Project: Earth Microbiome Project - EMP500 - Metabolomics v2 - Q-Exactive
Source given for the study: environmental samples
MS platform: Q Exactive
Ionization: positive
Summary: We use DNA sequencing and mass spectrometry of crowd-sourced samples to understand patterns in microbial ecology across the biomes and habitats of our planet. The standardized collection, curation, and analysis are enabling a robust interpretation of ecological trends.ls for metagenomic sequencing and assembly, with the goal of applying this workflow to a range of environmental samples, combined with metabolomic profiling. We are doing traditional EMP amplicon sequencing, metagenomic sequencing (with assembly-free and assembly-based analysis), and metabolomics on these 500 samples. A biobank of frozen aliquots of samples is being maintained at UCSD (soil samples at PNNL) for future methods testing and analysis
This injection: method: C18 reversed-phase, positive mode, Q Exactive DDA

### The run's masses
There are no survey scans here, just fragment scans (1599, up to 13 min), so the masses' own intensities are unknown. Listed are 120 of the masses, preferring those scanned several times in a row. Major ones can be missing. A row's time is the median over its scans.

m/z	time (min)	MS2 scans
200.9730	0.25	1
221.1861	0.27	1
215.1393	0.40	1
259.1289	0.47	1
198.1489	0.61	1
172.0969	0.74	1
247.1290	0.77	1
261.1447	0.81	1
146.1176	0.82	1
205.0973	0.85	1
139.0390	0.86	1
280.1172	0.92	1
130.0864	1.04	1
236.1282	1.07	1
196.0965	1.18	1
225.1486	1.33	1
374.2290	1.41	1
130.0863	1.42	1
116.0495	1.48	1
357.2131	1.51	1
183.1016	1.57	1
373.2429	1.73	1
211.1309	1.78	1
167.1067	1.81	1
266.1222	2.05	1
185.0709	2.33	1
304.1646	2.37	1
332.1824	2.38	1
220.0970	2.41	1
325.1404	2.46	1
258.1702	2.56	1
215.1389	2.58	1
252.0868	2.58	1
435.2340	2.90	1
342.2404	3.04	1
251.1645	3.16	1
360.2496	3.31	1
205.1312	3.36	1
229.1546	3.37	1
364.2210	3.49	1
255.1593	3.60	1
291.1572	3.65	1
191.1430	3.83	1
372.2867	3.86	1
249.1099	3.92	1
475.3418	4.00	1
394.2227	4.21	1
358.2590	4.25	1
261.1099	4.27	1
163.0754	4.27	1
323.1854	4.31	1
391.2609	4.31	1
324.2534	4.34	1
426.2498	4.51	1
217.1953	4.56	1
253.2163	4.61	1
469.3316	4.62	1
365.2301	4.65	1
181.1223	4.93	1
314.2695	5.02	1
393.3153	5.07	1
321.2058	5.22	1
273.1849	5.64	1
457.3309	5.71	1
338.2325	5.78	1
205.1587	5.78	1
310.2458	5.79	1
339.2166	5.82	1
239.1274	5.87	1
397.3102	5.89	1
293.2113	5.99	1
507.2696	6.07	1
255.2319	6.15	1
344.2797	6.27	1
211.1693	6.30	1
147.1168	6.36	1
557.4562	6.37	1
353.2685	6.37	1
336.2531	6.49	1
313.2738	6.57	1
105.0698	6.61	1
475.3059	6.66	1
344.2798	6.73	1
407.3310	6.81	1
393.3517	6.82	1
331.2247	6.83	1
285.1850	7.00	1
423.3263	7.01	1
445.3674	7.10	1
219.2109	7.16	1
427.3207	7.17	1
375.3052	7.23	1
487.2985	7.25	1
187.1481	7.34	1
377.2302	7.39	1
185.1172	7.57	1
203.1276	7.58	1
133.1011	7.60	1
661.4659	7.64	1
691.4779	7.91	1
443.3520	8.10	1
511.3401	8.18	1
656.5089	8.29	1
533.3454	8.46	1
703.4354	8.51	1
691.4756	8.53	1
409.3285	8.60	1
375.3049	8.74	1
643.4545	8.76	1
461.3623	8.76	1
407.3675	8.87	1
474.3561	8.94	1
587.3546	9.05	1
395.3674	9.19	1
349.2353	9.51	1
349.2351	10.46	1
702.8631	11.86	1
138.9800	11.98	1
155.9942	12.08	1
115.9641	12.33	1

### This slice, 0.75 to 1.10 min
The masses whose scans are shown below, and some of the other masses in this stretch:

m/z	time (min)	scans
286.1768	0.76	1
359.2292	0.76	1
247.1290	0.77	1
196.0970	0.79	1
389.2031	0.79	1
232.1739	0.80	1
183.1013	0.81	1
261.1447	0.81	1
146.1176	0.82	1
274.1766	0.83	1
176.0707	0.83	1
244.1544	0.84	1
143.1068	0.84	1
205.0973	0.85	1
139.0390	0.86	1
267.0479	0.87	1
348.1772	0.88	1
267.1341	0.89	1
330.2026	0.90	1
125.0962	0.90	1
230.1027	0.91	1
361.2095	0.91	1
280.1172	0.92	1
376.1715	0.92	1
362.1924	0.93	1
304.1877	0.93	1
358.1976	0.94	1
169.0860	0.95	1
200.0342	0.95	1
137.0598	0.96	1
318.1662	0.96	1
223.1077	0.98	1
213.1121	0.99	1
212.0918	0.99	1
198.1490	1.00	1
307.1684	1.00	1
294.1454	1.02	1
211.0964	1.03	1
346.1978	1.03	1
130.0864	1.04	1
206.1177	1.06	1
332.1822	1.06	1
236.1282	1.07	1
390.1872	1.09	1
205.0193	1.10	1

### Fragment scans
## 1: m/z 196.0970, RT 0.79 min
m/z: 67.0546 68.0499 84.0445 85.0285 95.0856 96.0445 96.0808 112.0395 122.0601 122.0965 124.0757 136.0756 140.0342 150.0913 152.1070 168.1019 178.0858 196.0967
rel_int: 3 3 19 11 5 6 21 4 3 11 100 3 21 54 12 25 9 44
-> The ion is C10H14NO3+.
Fragment ions:
- 84.0445 = C4H6NO+
- 85.0285 = C4H5O2+
- 95.0856 = C7H11+
- 96.0445 = C5H6NO+
- 96.0808 = C6H10N+
- 122.0965 = C8H12N+ (loss of C2H2O3)
- 124.0757 = C7H10NO+ (loss of C3H4O2)
- 140.0342 = C6H6NO3+ (loss of C4H8)
- 150.0913 = C9H12NO+ (loss of CH2O2)
- 152.1070 = C9H14NO+ (loss of CO2)
- 168.1019 = C9H14NO2+ (loss of CO)
- 178.0858 = C10H12NO2+ (loss of H2O)
- 196.0967 = precursor

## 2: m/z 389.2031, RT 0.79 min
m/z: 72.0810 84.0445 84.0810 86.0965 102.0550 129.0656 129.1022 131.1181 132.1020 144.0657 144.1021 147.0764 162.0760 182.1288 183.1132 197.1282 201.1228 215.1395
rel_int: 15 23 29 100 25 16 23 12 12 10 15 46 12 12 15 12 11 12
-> [M+H]+ of C16H28N4O7; a weak lead is Leu-Glu-Gln, CC(C)CC(N)C(=O)NC(CCC(=O)O)C(=O)NC(CCC(N)=O)C(=O)O or something close to it.
Fragment ions:
- 72.0810 = C4H10N+
- 84.0445 = C4H6NO+
- 84.0810 = C5H10N+
- 86.0965 = C5H12N+
- 102.0550 = C4H8NO2+
- 129.0656 = C5H9N2O2+
- 129.1022 = C6H13N2O+
- 131.1181 = C6H15N2O+
- 132.1020 = C6H14NO2+
- 144.0657 = C6H10NO3+
- 144.1021 = C7H14NO2+
- 147.0764 = C5H11N2O3+
- 162.0760 = C6H12NO4+
- 182.1288 = C9H16N3O+
- 183.1132 = C9H15N2O2+
- 197.1282 = C10H17N2O2+
- 201.1228 = C9H17N2O3+
- 215.1395 = C10H19N2O3+

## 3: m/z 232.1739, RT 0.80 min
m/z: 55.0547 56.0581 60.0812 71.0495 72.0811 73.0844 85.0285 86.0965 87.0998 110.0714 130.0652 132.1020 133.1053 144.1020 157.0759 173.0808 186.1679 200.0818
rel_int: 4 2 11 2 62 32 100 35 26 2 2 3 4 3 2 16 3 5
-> [M+H]+ of C11H22N2O3; a weak lead is H-Ile-Val-OH, CCC(C)C(N)C(=O)NC(C(=O)O)C(C)C or something close to it. Class: Carboxylic acids and derivatives. What was isolated is the M+1 isotope of that ion.

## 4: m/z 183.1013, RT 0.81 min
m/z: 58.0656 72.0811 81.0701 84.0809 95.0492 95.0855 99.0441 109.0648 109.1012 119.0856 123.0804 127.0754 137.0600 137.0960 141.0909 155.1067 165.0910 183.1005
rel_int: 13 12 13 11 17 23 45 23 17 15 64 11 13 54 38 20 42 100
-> Formula only (level 4): ion C10H15O3+; adduct uncertain.
Fragment ions:
- 81.0701 = C6H9+
- 95.0492 = C6H7O+ (loss of C4H8O2)
- 95.0855 = C7H11+ (loss of C3H4O3)
- 99.0441 = C5H7O2+ (loss of C5H8O)
- 109.0648 = C7H9O+ (loss of C3H6O2)
- 109.1012 = C8H13+ (loss of C2H2O3)
- 119.0856 = C9H11+ (loss of CH2O2 + H2O)
- 123.0804 = C8H11O+ (loss of C2H4O2)
- 127.0754 = C7H11O2+ (loss of C3H4O)
- 137.0600 = C8H9O2+ (loss of C2H6O)
- 137.0960 = C9H13O+ (loss of CH2O2)
- 141.0909 = C8H13O2+ (loss of C2H2O)
- 155.1067 = C9H15O2+ (loss of CO)
- 165.0910 = C10H13O2+ (loss of H2O)
- 183.1005 = precursor

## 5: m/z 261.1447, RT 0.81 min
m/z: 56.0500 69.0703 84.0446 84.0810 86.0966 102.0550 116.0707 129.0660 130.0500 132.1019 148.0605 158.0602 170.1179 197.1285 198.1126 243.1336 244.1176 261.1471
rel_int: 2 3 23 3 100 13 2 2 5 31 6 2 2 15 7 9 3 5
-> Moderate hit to gamma-Glutamylleucine, CC(C)CC(NC(=O)CCC(N)C(=O)O)C(=O)O; C11H20N2O5 as [M+H]+. The formula is firmer than the structure.
Fragment ions:
- 56.0500 = C3H6N+
- 84.0446 = C4H6NO+
- 86.0966 = C5H12N+
- 102.0550 = C4H8NO2+
- 130.0500 = C5H8NO3+
- 132.1019 = C6H14NO2+
- 170.1179 = C9H16NO2+ (loss of C2H5NO3)
- 198.1126 = C10H16NO3+ (loss of CH5NO2)
- 243.1336 = C11H19N2O4+ (loss of H2O)
- 244.1176 = C11H18NO5+ (loss of NH3)
- 261.1471 = precursor

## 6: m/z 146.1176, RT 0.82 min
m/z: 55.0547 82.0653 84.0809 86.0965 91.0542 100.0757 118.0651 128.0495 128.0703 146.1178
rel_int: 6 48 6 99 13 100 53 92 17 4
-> The ion is C7H16NO2+.
Fragment ions:
- 55.0547 = C4H7+ (loss of C3H9NO2)
- 82.0653 = C5H8N+
- 84.0809 = C5H10N+ (loss of C2H6O2)
- 86.0965 = C5H12N+ (loss of C2H4O2)
- 100.0757 = C5H10NO+ (loss of C2H6O)
- 146.1178 = precursor

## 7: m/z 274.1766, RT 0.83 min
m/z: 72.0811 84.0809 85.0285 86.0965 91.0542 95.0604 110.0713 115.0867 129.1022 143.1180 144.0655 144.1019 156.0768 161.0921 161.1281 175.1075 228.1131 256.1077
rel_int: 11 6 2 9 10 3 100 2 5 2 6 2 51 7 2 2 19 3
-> Likely formula C12H23N3O4 ([M+H]+, ion C12H24N3O4+).
Fragment ions:
- 72.0811 = C4H10N+
- 84.0809 = C5H10N+
- 86.0965 = C5H12N+
- 91.0542 = C7H7+
- 110.0713 = C5H8N3+
- 129.1022 = C6H13N2O+
- 144.0655 = C6H10NO3+
- 156.0768 = C6H10N3O2+
- 161.0921 = C6H13N2O3+

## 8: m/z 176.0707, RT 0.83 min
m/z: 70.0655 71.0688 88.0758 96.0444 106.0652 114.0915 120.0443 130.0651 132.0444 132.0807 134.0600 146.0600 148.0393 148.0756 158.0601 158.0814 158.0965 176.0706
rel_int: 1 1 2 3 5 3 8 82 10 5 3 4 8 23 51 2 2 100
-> Likely formula C10H9NO2 ([M+H]+, ion C10H10NO2+).
Fragment ions:
- 106.0652 = C7H8N+ (loss of C3H2O2)
- 120.0443 = C7H6NO+ (loss of C3H4O)
- 130.0651 = C9H8N+ (loss of CH2O2)
- 132.0444 = C8H6NO+ (loss of C2H4O)
- 132.0807 = C9H10N+ (loss of CO2)
- 146.0600 = C9H8NO+ (loss of CH2O)
- 148.0393 = C8H6NO2+ (loss of C2H4)
- 148.0756 = C9H10NO+ (loss of CO)
- 158.0601 = C10H8NO+ (loss of H2O)
- 176.0706 = precursor

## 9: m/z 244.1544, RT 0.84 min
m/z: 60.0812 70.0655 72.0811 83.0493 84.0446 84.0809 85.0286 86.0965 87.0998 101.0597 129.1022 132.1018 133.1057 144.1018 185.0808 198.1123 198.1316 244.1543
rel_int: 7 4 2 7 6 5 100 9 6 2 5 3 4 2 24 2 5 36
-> Lipid: CAR 5:1 (C12H21NO4, [M+H]+). Double-bond position and branching are not determined.
Fragment ions:
- 60.0812 = C3H10N+
- 83.0493 = C5H7O+
- 84.0446 = C4H6NO+
- 84.0809 = C5H10N+
- 85.0286 = C4H5O2+
- 86.0965 = C5H12N+
- 185.0808 = C9H13O4+ (loss of C3H9N)
- 244.1543 = precursor

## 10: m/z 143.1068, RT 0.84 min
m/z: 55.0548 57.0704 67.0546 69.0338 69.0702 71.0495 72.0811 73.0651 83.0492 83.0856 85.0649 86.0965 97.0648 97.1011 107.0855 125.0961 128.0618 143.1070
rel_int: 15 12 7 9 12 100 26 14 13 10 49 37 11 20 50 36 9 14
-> Neutral losses: H2O to 125.0961, 2 H2O to 107.0855, CH2O2 to 97.1011, C2H6O to 97.0648. Fragments with one fitting formula: 125.0961 C8H13O+, 97.1011 C7H13+, 97.0648 C6H9O+, 86.0965 C5H12N+, 85.0649 C5H9O+, 83.0856 C6H11+, 83.0492 C5H7O+, 73.0651 C4H9O+, 72.0811 C4H10N+, 71.0495 C4H7O+, 69.0702 C5H9+, 69.0338 C4H5O+, 67.0546 C5H7+, 57.0704 C4H9+. Commonly read as 86.0965 (leucine or isoleucine immonium), though other structures fit.

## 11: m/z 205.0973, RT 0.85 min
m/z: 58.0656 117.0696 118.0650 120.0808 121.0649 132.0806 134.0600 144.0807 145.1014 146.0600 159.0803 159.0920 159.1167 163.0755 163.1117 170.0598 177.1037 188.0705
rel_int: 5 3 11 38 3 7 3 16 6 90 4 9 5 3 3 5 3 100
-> Formula C11H12N2O2, ion [M+H]+. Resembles Tryptophan (NC(Cc1c[nH]c2ccccc12)C(=O)O) but not peak for peak; possibly an isomer. Alternative with the same formula: O=C(O)CNCc1c[nH]c2ccccc12.
Fragment ions:
- 118.0650 = C8H8N+ (loss of C3H5NO2)
- 132.0806 = C9H10N+ (loss of C2H3NO2)
- 144.0807 = C10H10N+ (loss of CH3NO2)
- 146.0600 = C9H8NO+ (loss of C2H5NO)
- 159.0920 = C10H11N2+ (loss of CH2O2)
- 170.0598 = C11H8NO+ (loss of H2O + NH3)
- 188.0705 = C11H10NO2+ (loss of NH3)

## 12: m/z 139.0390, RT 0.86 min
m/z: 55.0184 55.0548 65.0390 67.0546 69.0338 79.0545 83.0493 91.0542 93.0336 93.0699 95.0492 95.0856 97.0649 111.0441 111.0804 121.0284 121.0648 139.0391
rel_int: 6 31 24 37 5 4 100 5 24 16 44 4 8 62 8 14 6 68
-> The ion is C7H7O3+.
Fragment ions:
- 55.0184 = C3H3O+ (loss of C4H4O2)
- 55.0548 = C4H7+ (loss of C3O3)
- 65.0390 = C5H5+ (loss of C2H2O3)
- 67.0546 = C5H7+ (loss of C2O3)
- 69.0338 = C4H5O+ (loss of C3H2O2)
- 83.0493 = C5H7O+ (loss of C2O2)
- 93.0336 = C6H5O+ (loss of CH2O2)
- 95.0492 = C6H7O+ (loss of CO2)
- 111.0441 = C6H7O2+ (loss of CO)
- 121.0284 = C7H5O2+ (loss of H2O)
- 139.0391 = precursor
Structure candidates, most likely first:
- 3a,6a-dihydro-1H-cyclopenta[c]furan-3,6-dione, O=C1OCC2C(=O)C=CC12 as [M+H]+, p=5%
- 3,4-dihydroxycyclohexa-1,5-diene-1-carboxylic acid, O=C(O)C1=CC(O)C(O)C=C1 as [M+H-H2O]+, p=5%
- shikimic acid, O=C(O)C1=CC(O)C(O)C(O)C1 as [M+H-2H2O]+, p=4%
- not listed, p=86%

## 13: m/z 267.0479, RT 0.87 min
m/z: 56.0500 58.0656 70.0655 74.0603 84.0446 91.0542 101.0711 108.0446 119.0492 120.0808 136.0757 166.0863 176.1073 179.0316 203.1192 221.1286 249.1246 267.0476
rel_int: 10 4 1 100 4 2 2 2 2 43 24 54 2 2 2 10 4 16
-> Fragments with one fitting formula: 74.0603 C3H8NO+, 56.0500 C3H6N+.

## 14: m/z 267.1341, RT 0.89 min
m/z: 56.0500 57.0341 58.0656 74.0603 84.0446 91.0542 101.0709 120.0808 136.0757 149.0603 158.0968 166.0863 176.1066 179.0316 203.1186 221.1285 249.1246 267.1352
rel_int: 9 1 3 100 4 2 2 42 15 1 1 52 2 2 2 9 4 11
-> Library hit: H-Thr-Phe-OH; C13H18N2O4; [M+H]+; CC(O)C(N)C(=O)NC(Cc1ccccc1)C(=O)O. Stereochemistry is not determined. (Carboxylic acids and derivatives).
Fragment ions:
- 56.0500 = C3H6N+
- 57.0341 = C3H5O+
- 58.0656 = C3H8N+
- 74.0603 = C3H8NO+
- 84.0446 = C4H6NO+
- 91.0542 = C7H7+ benzyl/tropylium
- 101.0709 = C4H9N2O+
- 120.0808 = C8H10N+ phenylalanine immonium
- 136.0757 = C8H10NO+
- 149.0603 = C9H9O2+
- 158.0968 = C11H12N+
- 166.0863 = C9H12NO2+
- 176.1066 = C11H14NO+ (loss of C2H5NO3)
- 203.1186 = C12H15N2O+ (loss of CH2O2 + H2O)
- 221.1285 = C12H17N2O2+ (loss of CH2O2)
- 267.1352 = precursor

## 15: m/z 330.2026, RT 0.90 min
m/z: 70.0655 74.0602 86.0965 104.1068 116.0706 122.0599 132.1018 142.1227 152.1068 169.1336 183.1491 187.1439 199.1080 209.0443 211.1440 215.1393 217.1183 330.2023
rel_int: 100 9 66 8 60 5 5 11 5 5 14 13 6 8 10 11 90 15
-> [M+H]+ of C15H27N3O5; a weak lead is Ile-Pro-Thr, CCC(C)C(N)C(=O)N1CCCC1C(=O)NC(C(=O)O)C(C)O or something close to it. Class: Carboxylic acids and derivatives.
Fragment ions:
- 70.0655 = C4H8N+
- 74.0602 = C3H8NO+
- 86.0965 = C5H12N+
- 104.1068 = C5H14NO+
- 116.0706 = C5H10NO2+
- 122.0599 = C7H8NO+
- 132.1018 = C6H14NO2+
- 142.1227 = C8H16NO+
- 152.1068 = C9H14NO+
- 169.1336 = C9H17N2O+
- 183.1491 = C10H19N2O+
- 187.1439 = C9H19N2O2+
- 199.1080 = C9H15N2O3+
- 211.1440 = C11H19N2O2+
- 215.1393 = C10H19N2O3+
- 217.1183 = C9H17N2O4+
- 330.2023 = precursor

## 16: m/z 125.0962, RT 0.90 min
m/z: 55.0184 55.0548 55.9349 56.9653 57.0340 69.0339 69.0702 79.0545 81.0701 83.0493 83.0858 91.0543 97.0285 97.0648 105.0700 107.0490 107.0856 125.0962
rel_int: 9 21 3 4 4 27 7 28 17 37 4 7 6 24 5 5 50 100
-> The ion is C8H13O+.
Fragment ions:
- 55.0184 = C3H3O+ (loss of C5H10)
- 55.0548 = C4H7+ (loss of C4H6O)
- 57.0340 = C3H5O+ (loss of C5H8)
- 69.0339 = C4H5O+ (loss of C4H8)
- 69.0702 = C5H9+ (loss of C3H4O)
- 79.0545 = C6H7+ (loss of C2H6O)
- 81.0701 = C6H9+ (loss of C2H4O)
- 83.0493 = C5H7O+ (loss of C3H6)
- 83.0858 = C6H11+ (loss of C2H2O)
- 91.0543 = C7H7+
- 97.0648 = C6H9O+ (loss of C2H4)
- 107.0856 = C8H11+ (loss of H2O)
- 125.0962 = precursor

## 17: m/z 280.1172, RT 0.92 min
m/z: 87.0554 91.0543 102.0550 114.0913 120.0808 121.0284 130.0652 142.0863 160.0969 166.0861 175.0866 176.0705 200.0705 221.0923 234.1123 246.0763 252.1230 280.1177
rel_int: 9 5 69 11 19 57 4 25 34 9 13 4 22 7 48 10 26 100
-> Neutral losses: CO to 252.1230, CH2O2 to 234.1123. Tentative formulas, best first: C14H18NO5+ 0.88. If right, neutral C14H17NO5, [M+H]+. Under C14H18NO5+: assigned product ions: 252.1230 C13H18NO4+, 246.0763 C13H12NO4+, 234.1123 C13H16NO3+, 200.0705 C12H10NO2+, 176.0705 C10H10NO2+, 166.0861 C9H12NO2+, 160.0969 C7H14NO3+, 142.0863 C7H12NO2+, 130.0652 C9H8N+, 121.0284 C7H5O2+, 120.0808 C8H10N+, 114.0913 C6H12NO+, 102.0550 C4H8NO2+, 91.0543 C7H7+.

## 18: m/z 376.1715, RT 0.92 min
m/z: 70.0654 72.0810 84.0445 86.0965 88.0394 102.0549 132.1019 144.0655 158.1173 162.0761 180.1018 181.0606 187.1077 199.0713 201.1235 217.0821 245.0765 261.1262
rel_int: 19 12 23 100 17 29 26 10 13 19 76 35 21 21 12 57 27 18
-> Ion formula probably C15H26N3O8+.
Fragment ions:
- 70.0654 = C4H8N+
- 72.0810 = C4H10N+
- 84.0445 = C4H6NO+
- 86.0965 = C5H12N+
- 88.0394 = C3H6NO2+
- 102.0549 = C4H8NO2+
- 132.1019 = C6H14NO2+
- 144.0655 = C6H10NO3+
- 158.1173 = C8H16NO2+
- 162.0761 = C6H12NO4+
- 180.1018 = C10H14NO2+
- 181.0606 = C8H9N2O3+
- 187.1077 = C8H15N2O3+
- 199.0713 = C8H11N2O4+
- 201.1235 = C9H17N2O3+
- 217.0821 = C8H13N2O5+
- 245.0765 = C9H13N2O6+
Structure candidates for C15H25N3O8 [M+H]+, most likely first:
- Asp-Glu-Leu, CC(C)CC(NC(=O)C(CCC(=O)O)NC(=O)C(N)CC(=O)O)C(=O)O, p=11%
- Asp-Glu-Ile, CCC(C)C(NC(=O)C(CCC(=O)O)NC(=O)C(N)CC(=O)O)C(=O)O, p=11%
- Glu-Asp-Leu, CC(C)CC(NC(=O)C(CC(=O)O)NC(=O)C(N)CCC(=O)O)C(=O)O, p=10%
- Glu-Asp-Ile, CCC(C)C(NC(=O)C(CC(=O)O)NC(=O)C(N)CCC(=O)O)C(=O)O, p=10%
- Leu-Asp-Glu, CC(C)CC(N)C(=O)NC(CC(=O)O)C(=O)NC(CCC(=O)O)C(=O)O, p=4%
- not listed, p=54%

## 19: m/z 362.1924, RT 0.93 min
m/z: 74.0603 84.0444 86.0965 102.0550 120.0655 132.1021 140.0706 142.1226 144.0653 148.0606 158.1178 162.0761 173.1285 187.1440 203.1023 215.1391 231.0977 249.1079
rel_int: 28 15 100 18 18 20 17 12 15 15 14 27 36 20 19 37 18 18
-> [M+H]+ of C15H27N3O7; a weak lead is Thr-Ile-Glu, CCC(C)C(NC(=O)C(N)C(C)O)C(=O)NC(CCC(=O)O)C(=O)O or something close to it.
Fragment ions:
- 74.0603 = C3H8NO+
- 84.0444 = C4H6NO+
- 86.0965 = C5H12N+
- 102.0550 = C4H8NO2+
- 120.0655 = C4H10NO3+
- 132.1021 = C6H14NO2+
- 140.0706 = C7H10NO2+
- 142.1226 = C8H16NO+
- 144.0653 = C6H10NO3+
- 148.0606 = C5H10NO4+
- 158.1178 = C8H16NO2+
- 162.0761 = C6H12NO4+
- 173.1285 = C8H17N2O2+
- 187.1440 = C9H19N2O2+
- 203.1023 = C8H15N2O4+
- 215.1391 = C10H19N2O3+
- 231.0977 = C9H15N2O5+
- 249.1079 = C9H17N2O6+

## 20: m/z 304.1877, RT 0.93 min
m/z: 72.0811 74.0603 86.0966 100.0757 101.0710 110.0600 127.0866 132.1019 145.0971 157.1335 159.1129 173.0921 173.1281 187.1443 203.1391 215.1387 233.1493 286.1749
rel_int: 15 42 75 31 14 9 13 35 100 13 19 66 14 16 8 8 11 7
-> Likely formula C13H25N3O5 ([M+H]+, ion C13H26N3O5+). Class: Polypeptides.
Fragment ions:
- 72.0811 = C4H10N+
- 74.0603 = C3H8NO+
- 86.0966 = C5H12N+
- 100.0757 = C5H10NO+
- 101.0710 = C4H9N2O+
- 110.0600 = C6H8NO+
- 127.0866 = C6H11N2O+
- 132.1019 = C6H14NO2+
- 157.1335 = C8H17N2O+
- 159.1129 = C7H15N2O2+
- 173.0921 = C7H13N2O3+
- 173.1281 = C8H17N2O2+
- 187.1443 = C9H19N2O2+
- 203.1391 = C9H19N2O3+
- 215.1387 = C10H19N2O3+ (loss of C3H7NO2)
- 233.1493 = C10H21N2O4+ (loss of C3H5NO)
Structure candidates for C13H25N3O5 [M+H]+, most likely first:
- Ala-Thr-Leu, CC(C)CC(NC(=O)C(NC(=O)C(C)N)C(C)O)C(=O)O, p=10%
- Thr-Ala-Leu, CC(C)CC(NC(=O)C(C)NC(=O)C(N)C(C)O)C(=O)O, p=6%
- Ala-Thr-Ile, CCC(C)C(NC(=O)C(NC(=O)C(C)N)C(C)O)C(=O)O, p=4%
- not listed, p=80%

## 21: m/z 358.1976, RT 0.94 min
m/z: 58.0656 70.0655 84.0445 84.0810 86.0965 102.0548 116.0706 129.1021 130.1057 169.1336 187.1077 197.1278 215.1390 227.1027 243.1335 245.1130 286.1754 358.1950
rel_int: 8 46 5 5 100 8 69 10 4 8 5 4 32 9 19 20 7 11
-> [M+H]+ of C16H27N3O6; a weak lead is Ile-Glu-Pro, CCC(C)C(N)C(=O)NC(CCC(=O)O)C(=O)N1CCCC1C(=O)O or something close to it. Class: Carboxylic acids and derivatives.
Fragment ions:
- 58.0656 = C3H8N+
- 70.0655 = C4H8N+
- 84.0445 = C4H6NO+
- 84.0810 = C5H10N+
- 86.0965 = C5H12N+
- 102.0548 = C4H8NO2+
- 116.0706 = C5H10NO2+
- 129.1021 = C6H13N2O+
- 169.1336 = C9H17N2O+
- 187.1077 = C8H15N2O3+
- 197.1278 = C10H17N2O2+
- 215.1390 = C10H19N2O3+
- 227.1027 = C10H15N2O4+
- 243.1335 = C11H19N2O4+
- 245.1130 = C10H17N2O5+
- 286.1754 = C13H24N3O4+ (loss of C3H4O2)
- 358.1950 = precursor
Structure candidates for C16H27N3O6 [M+H]+, most likely first:
- Ile-Glu-Pro, CCC(C)C(N)C(=O)NC(CCC(=O)O)C(=O)N1CCCC1C(=O)O, p=26%
- Leu-Glu-Pro, CC(C)CC(N)C(=O)NC(CCC(=O)O)C(=O)N1CCCC1C(=O)O, p=8%
- not listed, p=66%

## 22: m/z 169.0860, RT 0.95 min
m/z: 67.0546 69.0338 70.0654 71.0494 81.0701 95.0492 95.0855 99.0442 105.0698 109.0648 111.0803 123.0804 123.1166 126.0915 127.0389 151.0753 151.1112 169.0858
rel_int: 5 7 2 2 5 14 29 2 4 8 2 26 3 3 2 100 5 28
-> Likely formula C9H12O3 ([M+H]+, ion C9H13O3+).
Fragment ions:
- 67.0546 = C5H7+
- 69.0338 = C4H5O+
- 81.0701 = C6H9+ (loss of C3H4O3)
- 95.0492 = C6H7O+ (loss of C3H6O2)
- 95.0855 = C7H11+ (loss of C2H2O3)
- 109.0648 = C7H9O+ (loss of C2H4O2)
- 123.0804 = C8H11O+ (loss of CH2O2)
- 151.0753 = C9H11O2+ (loss of H2O)
- 169.0858 = precursor
Structure candidates for C9H12O3 [M+H]+, most likely first:
- Epoxyoxophorone, CC1(C)CC(=O)C2OC2(C)C1=O, p=18%
- not listed, p=82%

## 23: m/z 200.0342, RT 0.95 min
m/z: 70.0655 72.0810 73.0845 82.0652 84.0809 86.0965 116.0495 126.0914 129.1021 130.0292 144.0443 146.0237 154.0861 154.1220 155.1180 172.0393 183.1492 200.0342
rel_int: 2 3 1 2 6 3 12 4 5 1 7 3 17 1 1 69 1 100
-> Ion formula probably C11H6NO3+.
Fragment ions:
- 116.0495 = C8H6N+ (loss of C3O3)
- 144.0443 = C9H6NO+ (loss of C2O2)
- 172.0393 = C10H6NO2+ (loss of CO)
- 200.0342 = precursor
Structure candidates, most likely first:
- 2-(2,5-dioxopyrrol-1-yl)benzoic acid, O=C(O)c1ccccc1N1C(=O)C=CC1=O as [M+H-H2O]+, p=28%
- furo[3,2-g]quinoline-4,9-dione, O=C1c2cccnc2C(=O)c2occc21 as [M+H]+, p=4%
- not listed, p=68%

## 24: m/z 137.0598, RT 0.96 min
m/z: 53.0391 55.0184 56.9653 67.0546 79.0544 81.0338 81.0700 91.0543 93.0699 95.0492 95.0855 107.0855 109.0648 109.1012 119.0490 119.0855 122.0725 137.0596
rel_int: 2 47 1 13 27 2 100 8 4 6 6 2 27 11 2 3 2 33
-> The ion is C8H9O2+.
Fragment ions:
- 55.0184 = C3H3O+ (loss of C5H6O)
- 67.0546 = C5H7+ (loss of C3H2O2)
- 79.0544 = C6H7+ (loss of C2H2O2)
- 81.0700 = C6H9+ (loss of C2O2)
- 91.0543 = C7H7+ (loss of CH2O2)
- 93.0699 = C7H9+ (loss of CO2)
- 95.0492 = C6H7O+ (loss of C2H2O)
- 109.0648 = C7H9O+ (loss of CO)
- 137.0596 = precursor

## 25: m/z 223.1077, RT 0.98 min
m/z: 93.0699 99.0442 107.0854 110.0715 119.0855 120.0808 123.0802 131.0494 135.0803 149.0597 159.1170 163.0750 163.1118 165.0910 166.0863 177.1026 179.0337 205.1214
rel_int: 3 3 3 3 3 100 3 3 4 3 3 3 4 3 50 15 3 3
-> [M+H]+ of C11H14N2O3; a weak lead is Glycyl-phenylalanine, NCC(=O)NC(Cc1ccccc1)C(=O)O or something close to it. Class: Carboxylic acids and derivatives.
Fragment ions:
- 120.0808 = C8H10N+
- 135.0803 = C9H11O+ (loss of C2H4N2O2)
- 166.0863 = C9H12NO2+ (loss of C2H3NO)
- 177.1026 = C10H13N2O+ (loss of CH2O2)
Structure candidates for C11H14N2O3 [M+H]+, most likely first:
- Glycyl-phenylalanine, NCC(=O)NC(Cc1ccccc1)C(=O)O, p=38%
- not listed, p=62%

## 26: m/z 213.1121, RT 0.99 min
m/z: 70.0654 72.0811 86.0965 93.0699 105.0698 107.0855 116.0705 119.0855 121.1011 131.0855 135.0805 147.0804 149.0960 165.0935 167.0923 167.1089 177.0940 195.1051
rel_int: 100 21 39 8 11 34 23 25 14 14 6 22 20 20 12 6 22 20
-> Neutral losses: CH2O2 + H2O to 149.0960. Fragments with one fitting formula: 149.0960 C10H13O+, 135.0805 C9H11O+, 119.0855 C9H11+, 107.0855 C8H11+, 105.0698 C8H9+, 93.0699 C7H9+, 72.0811 C4H10N+, 70.0654 C4H8N+. Commonly read as 70.0654 (proline immonium), though other structures fit.

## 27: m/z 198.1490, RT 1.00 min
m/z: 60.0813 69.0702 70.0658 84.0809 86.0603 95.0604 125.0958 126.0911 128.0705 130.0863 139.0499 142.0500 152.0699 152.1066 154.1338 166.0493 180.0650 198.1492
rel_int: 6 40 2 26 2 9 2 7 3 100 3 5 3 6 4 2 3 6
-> Likely formula C11H19NO2 ([M+H]+, ion C11H20NO2+).
Fragment ions:
- 60.0813 = C3H10N+
- 69.0702 = C5H9+
- 84.0809 = C5H10N+
- 126.0911 = C7H12NO+ (loss of C4H8O)
- 130.0863 = C6H12NO2+ (loss of C5H8)
- 152.1066 = C9H14NO+ (loss of C2H6O)
- 198.1492 = precursor
Structure candidates for C11H19NO2 [M+H]+, most likely first:
- 1-(3-methylbut-2-enyl)piperidine-2-carboxylic acid, CC(C)=CCN1CCCCC1C(=O)O, p=22%
- CC(C)=CCNC1(C(=O)O)CCCC1 (in silico), p=3%
- not listed, p=75%

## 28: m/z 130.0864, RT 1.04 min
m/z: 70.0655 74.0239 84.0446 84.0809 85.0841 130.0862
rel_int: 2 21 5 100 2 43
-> Likely formula C6H11NO2 ([M+H]+, ion C6H12NO2+).
Fragment ions:
- 74.0239 = C2H4NO2+ (loss of C4H8)
- 84.0446 = C4H6NO+ (loss of C2H6O)
- 84.0809 = C5H10N+ (loss of CH2O2)
- 130.0862 = precursor
Structure candidates for C6H11NO2 [M+H]+, most likely first:
- Pipecolic acid, O=C(O)C1CCCCN1, p=30%
- not listed, p=70%

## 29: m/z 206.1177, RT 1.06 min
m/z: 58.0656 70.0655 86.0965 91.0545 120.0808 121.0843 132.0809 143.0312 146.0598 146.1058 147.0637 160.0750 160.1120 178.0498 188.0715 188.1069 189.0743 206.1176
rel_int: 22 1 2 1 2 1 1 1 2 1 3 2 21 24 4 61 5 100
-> The ion is C12H16NO2+.
Fragment ions:
- 58.0656 = C3H8N+
- 160.1120 = C11H14N+ (loss of CH2O2)
- 188.1069 = C12H14NO+ (loss of H2O)
- 206.1176 = precursor

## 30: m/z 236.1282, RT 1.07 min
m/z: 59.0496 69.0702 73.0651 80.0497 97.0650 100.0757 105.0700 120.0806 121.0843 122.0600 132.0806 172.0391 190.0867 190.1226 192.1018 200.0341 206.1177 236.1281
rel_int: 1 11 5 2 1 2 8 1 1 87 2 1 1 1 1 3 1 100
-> Likely formula C13H18NO3 ([M]+, ion C13H18NO3+).
Fragment ions:
- 69.0702 = C5H9+
- 73.0651 = C4H9O+
- 105.0700 = C8H9+
- 122.0600 = C7H8NO+
- 236.1281 = precursor
Structure candidates, most likely first:
- CC(=O)c1ccc[n+](CCCCCC(=O)O)c1 as [M]+ (in silico), p=20%
- CCC(C)C(NC=C1C=CC=CC1=O)C(=O)O as [M+H]+, p=4%
- not listed, p=76%

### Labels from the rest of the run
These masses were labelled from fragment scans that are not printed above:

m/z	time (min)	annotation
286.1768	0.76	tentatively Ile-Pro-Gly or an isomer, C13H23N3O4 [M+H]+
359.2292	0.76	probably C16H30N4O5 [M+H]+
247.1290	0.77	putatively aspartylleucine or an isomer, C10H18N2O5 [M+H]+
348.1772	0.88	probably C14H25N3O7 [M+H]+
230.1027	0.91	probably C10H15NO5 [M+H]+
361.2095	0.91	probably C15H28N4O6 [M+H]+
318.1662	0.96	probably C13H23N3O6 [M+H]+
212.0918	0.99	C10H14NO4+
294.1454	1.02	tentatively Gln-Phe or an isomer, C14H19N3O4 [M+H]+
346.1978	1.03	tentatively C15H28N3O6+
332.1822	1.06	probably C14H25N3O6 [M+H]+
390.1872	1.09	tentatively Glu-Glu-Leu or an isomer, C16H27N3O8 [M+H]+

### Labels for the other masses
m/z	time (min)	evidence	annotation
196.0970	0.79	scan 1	C10H14NO3+
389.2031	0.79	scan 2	tentatively Leu-Glu-Gln or an isomer, C16H28N4O7 [M+H]+
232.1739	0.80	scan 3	perhaps an isotope peak of C11H23N2O3+
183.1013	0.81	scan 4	C10H15O3+
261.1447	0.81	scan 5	tentatively gamma-Glutamylleucine or an isomer, C11H20N2O5 [M+H]+
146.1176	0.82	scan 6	C7H16NO2+
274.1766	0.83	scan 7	probably C12H23N3O4 [M+H]+
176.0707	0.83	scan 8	probably C10H9NO2 [M+H]+
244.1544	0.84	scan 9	CAR 5:1, C12H21NO4 [M+H]+
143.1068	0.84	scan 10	unknown
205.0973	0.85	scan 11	tentatively Tryptophan or an isomer, C11H12N2O2 [M+H]+
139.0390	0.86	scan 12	C7H7O3+
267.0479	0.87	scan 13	unknown
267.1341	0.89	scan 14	putatively H-Thr-Phe-OH, C13H18N2O4 [M+H]+
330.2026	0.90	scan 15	tentatively Ile-Pro-Thr or an isomer, C15H27N3O5 [M+H]+
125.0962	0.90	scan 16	C8H13O+
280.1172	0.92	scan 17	unknown
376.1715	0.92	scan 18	tentatively C15H26N3O8+
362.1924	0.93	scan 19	tentatively Thr-Ile-Glu or an isomer, C15H27N3O7 [M+H]+
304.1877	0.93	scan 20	probably C13H25N3O5 [M+H]+
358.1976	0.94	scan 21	tentatively Ile-Glu-Pro or an isomer, C16H27N3O6 [M+H]+
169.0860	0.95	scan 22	probably C9H12O3 [M+H]+
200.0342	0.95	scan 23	tentatively C11H6NO3+
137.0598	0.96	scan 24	C8H9O2+
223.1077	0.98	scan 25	tentatively Glycyl-phenylalanine or an isomer, C11H14N2O3 [M+H]+
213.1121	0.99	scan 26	unknown
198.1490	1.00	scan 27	probably C11H19NO2 [M+H]+
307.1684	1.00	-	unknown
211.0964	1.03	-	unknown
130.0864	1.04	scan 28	probably C6H11NO2 [M+H]+
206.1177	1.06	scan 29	C12H16NO2+
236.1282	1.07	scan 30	probably C13H18NO3 [M]+
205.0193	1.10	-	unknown